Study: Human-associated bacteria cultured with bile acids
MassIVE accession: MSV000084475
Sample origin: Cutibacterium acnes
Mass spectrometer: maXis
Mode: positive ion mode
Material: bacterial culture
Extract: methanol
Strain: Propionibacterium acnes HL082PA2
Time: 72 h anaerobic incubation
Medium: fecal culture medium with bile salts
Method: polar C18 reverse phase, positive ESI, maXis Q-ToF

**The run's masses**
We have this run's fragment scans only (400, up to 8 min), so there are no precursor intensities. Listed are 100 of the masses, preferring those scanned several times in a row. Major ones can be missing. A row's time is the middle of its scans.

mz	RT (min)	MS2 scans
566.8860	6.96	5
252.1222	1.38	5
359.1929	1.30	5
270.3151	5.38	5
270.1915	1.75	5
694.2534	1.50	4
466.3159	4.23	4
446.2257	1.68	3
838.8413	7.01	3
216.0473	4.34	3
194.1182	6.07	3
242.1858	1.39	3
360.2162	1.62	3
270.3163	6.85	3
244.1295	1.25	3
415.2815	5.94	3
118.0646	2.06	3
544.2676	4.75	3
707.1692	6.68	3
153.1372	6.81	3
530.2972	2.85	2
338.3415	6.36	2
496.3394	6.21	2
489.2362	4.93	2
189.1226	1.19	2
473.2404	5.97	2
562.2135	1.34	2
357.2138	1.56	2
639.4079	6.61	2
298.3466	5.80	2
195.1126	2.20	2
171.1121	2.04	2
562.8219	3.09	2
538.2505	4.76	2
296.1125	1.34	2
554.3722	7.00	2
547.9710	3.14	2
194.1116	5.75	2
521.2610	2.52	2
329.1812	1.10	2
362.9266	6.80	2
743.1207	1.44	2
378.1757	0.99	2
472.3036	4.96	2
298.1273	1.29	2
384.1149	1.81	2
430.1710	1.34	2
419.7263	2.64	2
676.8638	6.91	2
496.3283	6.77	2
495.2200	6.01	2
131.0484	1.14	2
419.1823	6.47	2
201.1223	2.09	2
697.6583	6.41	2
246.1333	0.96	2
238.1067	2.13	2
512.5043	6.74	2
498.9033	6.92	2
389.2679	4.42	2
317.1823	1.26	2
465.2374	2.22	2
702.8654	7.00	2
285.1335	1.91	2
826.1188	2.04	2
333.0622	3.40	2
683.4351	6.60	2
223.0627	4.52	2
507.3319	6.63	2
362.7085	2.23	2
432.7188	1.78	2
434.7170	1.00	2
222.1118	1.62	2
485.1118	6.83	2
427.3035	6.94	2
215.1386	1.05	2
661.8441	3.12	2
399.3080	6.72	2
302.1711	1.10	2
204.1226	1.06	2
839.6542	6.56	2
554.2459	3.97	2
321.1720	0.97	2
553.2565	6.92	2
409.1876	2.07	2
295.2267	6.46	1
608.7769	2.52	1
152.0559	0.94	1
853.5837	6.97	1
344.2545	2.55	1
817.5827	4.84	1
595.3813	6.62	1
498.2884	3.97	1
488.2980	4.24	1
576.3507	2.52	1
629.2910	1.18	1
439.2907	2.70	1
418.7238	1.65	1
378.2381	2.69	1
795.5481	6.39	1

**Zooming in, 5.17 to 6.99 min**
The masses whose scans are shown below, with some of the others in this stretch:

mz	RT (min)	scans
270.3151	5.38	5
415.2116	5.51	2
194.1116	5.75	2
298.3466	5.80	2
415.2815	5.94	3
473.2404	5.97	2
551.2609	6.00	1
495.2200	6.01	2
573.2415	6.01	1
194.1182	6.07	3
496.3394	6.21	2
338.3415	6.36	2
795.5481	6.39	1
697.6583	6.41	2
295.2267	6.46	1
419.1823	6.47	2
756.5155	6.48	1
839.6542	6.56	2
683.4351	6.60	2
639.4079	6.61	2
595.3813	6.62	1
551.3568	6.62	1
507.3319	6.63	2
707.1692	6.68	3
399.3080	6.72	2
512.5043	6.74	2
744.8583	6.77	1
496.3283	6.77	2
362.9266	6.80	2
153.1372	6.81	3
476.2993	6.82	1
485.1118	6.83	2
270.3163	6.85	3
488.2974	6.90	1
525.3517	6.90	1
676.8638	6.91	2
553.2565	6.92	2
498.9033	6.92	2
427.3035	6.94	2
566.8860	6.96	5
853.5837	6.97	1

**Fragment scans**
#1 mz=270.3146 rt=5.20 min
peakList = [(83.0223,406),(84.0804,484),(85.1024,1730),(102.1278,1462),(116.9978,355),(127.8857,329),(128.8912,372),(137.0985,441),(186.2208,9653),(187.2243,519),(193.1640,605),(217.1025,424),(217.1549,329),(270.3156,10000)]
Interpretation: Composition C18H40N+; not identified further. Estimated probability 0.91. Likely class: Organonitrogen compounds. This scan alone may not settle the call.

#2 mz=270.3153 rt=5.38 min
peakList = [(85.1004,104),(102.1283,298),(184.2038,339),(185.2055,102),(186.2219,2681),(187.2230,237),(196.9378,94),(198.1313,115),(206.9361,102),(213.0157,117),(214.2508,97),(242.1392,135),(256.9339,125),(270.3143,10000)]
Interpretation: Composition C18H40N+; not identified further. Estimated probability 0.96. Likely class: Organonitrogen compounds. This scan alone may not settle the call.

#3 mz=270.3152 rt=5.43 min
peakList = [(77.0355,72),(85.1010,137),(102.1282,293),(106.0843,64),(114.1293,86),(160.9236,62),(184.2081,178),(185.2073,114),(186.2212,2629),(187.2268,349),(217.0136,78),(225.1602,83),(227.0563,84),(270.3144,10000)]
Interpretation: Composition C18H40N+; not identified further. Estimated probability 0.98. Likely class: Organonitrogen compounds. This scan alone may not settle the call.

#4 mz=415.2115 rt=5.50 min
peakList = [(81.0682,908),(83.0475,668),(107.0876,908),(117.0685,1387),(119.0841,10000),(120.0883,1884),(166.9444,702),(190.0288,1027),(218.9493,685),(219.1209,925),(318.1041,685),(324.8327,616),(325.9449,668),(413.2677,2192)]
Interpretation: Fragments: 119.0841 C9H11+, 117.0685 C9H9+. Ion formula probably C24H31O6+. Estimated probability 0.86.

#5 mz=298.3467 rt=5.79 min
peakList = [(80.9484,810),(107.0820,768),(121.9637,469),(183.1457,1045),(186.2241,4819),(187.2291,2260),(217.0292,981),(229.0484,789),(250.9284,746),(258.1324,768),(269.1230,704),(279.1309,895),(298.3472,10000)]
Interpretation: Ion formula probably C20H44N+.

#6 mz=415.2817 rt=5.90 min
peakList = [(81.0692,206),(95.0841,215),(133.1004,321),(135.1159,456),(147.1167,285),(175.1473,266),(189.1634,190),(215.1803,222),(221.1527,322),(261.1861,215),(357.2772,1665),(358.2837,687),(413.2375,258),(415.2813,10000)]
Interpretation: Peaks explained: 221.1527 C14H21O2+, 135.1159 C10H15+. Likely Deoxycholic acid, CC(CCC(=O)O)C1CCC2C3CCC4CC(O)CCC4(C)C3CC(O)C12C or a close isomer (C24H40O4, [M+Na]+). Estimated probability 0.86. Likely class: Steroids and steroid derivatives.
Candidates for C24H40O4 [M+Na]+, with the chance of each: 0.33 Deoxycholic acid, CC(CCC(=O)O)C1CCC2C3CCC4CC(O)CCC4(C)C3CC(O)C12C; 0.08 CC(CCC(=O)O)C1CCC2C3CCC4CC(O)CCC4(C)C3C(O)CC12C; 0.04 CC(CCC(=O)O)C1CC(O)C2C3CCC4CC(O)CCC4(C)C3CCC12C; 0.04 Avideoxycholic acid, CC(CCC(=O)O)C1C(O)CC2C3CCC4CC(O)CCC4(C)C3CCC21C; 0.03 1beta,3alpha-Dihydroxy-5beta-cholan-24-oic Acid, CC(CCC(=O)O)C1CCC2C3CCC4CC(O)CC(O)C4(C)C3CCC12C; 0.48 none of these

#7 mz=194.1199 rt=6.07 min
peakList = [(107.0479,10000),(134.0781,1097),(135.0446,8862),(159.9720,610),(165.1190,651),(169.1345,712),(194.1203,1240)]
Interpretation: Peaks explained: 135.0446 C8H7O2+, 107.0479 C7H7O+. Ion formula probably C11H16NO2+. Estimated probability 0.79.

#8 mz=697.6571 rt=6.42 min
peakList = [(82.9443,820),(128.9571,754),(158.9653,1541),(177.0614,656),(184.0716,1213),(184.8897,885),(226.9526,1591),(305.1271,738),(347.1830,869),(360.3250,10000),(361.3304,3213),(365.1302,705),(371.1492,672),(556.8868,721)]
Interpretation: Ion formula probably C44H86N2NaO2+. This scan alone may not settle the call. Estimated probability 0.89.

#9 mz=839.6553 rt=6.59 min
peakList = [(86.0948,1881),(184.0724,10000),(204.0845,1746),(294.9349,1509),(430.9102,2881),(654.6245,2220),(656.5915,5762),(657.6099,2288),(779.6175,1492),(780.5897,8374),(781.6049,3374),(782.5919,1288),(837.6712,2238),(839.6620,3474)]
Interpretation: Ion formula probably C46H93N2NaO7P+. This scan alone may not settle the call. Estimated probability 0.81.

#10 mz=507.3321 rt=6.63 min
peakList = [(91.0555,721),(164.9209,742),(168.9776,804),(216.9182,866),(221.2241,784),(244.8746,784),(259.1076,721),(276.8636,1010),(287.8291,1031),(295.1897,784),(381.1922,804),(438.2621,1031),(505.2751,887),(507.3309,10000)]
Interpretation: Ion formula probably C29H47O7+. This scan alone may not settle the call.

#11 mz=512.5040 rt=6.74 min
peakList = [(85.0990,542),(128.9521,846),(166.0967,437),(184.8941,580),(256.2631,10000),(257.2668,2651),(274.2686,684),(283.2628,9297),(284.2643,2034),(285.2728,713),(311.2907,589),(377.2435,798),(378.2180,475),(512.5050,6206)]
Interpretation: Composition C32H66NO3+; not identified further. This scan alone may not settle the call. Estimated probability 0.96.

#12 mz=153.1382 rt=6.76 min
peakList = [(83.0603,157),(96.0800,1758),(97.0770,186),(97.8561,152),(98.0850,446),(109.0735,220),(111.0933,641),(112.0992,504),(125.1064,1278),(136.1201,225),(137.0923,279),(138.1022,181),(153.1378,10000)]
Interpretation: Composition C9H17N2+; not identified further. Estimated probability 0.97. Likely class: Azepanes. This scan alone may not settle the call.

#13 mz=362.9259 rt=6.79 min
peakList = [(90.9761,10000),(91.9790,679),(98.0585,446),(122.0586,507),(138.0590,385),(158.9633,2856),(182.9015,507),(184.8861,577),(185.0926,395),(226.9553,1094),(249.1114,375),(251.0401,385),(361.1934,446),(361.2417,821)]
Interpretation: Reads as salt cluster ion. Estimated probability 0.80.

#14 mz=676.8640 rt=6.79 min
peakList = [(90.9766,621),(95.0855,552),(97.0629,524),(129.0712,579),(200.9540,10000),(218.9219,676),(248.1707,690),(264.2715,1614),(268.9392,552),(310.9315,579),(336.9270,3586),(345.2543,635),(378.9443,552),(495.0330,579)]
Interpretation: Reads as inorganic or metal-containing ion. This scan alone may not settle the call. Estimated probability 0.78.

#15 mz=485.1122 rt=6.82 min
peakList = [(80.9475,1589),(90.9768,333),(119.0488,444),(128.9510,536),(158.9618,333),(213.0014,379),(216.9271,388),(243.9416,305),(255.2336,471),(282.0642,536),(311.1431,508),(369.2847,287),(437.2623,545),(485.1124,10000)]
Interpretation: Ion formula probably C23H21F3N2NaO3S+. This ion alone may not settle the call.

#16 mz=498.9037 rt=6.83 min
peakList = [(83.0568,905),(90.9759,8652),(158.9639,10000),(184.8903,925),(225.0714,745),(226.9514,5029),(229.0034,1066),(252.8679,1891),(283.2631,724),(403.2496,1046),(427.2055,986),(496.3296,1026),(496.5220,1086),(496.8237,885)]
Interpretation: Reads as salt cluster ion. Estimated probability 0.80.

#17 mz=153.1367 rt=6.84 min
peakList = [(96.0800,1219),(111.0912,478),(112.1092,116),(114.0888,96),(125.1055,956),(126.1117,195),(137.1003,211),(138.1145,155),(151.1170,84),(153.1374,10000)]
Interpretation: Mass differences fit C2H4 to 125.1055. Low-mass fragments fit 111.0912 C6H11N2+, 96.0800 C6H10N+.

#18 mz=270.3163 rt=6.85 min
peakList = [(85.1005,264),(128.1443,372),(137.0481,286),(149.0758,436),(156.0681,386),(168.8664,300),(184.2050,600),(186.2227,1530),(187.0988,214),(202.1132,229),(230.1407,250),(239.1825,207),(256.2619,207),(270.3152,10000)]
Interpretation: Fragments: 184.2050 C12H26N+, 85.1005 C6H13+. Composition C18H40N+; not identified further.

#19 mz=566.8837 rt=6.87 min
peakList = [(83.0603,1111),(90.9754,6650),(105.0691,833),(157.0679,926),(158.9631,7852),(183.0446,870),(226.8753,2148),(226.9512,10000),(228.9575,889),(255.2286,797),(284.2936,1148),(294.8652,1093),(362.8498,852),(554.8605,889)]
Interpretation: Reads as inorganic or metal-containing ion. Estimated probability 0.80.

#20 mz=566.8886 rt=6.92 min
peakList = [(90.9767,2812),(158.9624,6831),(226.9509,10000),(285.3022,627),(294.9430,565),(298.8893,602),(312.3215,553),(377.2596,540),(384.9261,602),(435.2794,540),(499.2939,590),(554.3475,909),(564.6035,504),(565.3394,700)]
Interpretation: Reads as salt cluster ion. Estimated probability 0.80.

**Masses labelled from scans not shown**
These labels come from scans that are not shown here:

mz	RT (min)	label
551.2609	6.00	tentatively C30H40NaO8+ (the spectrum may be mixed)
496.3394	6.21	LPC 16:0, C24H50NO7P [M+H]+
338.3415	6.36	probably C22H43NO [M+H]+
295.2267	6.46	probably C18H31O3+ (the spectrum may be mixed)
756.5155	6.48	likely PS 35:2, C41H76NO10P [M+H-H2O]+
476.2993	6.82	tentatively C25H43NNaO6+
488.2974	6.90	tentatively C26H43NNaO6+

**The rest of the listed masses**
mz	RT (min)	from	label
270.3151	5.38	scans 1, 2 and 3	probably C18H40N+
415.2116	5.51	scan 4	tentatively C24H31O6+
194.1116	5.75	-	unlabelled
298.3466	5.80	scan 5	tentatively C20H44N+
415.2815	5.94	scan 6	likely Deoxycholic acid or an isomer, C24H40O4 [M+Na]+
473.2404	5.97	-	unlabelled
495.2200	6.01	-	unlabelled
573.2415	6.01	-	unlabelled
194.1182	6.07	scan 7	tentatively C11H16NO2+
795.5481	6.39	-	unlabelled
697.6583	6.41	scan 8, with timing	probably [2M+Na]+ of the molecule that gives 338.3415 (C22H43NO)
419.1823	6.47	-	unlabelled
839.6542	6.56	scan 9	tentatively C46H93N2NaO7P+
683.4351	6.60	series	likely a PEG-type polymer or detergent, one of a series with steps of C2H4O
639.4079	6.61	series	likely a PEG-type polymer or detergent, one of a series with steps of C2H4O
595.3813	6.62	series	likely a PEG-type polymer or detergent, one of a series with steps of C2H4O
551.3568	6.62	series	likely a PEG-type polymer or detergent, one of a series with steps of C2H4O
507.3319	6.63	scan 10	tentatively C29H47O7+, in a PEG-type series, so probably a contaminant
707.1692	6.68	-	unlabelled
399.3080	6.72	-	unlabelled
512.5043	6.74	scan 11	probably C32H66NO3+
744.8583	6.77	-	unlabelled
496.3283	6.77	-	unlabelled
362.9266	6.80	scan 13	probably a salt cluster ion
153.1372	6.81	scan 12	probably C9H17N2+
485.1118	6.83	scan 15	tentatively C23H21F3N2NaO3S+
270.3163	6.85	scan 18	probably C18H40N+
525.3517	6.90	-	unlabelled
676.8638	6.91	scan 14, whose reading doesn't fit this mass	unlabelled
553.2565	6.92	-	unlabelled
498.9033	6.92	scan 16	probably a salt cluster ion
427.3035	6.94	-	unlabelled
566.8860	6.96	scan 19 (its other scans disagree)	probably an inorganic or metal-containing ion
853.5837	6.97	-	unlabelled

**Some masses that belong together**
- At 6.36 min, 2 masses probably come from one molecule, C22H43NO: 338.3415 [M+H]+ and 697.6583 [2M+Na]+.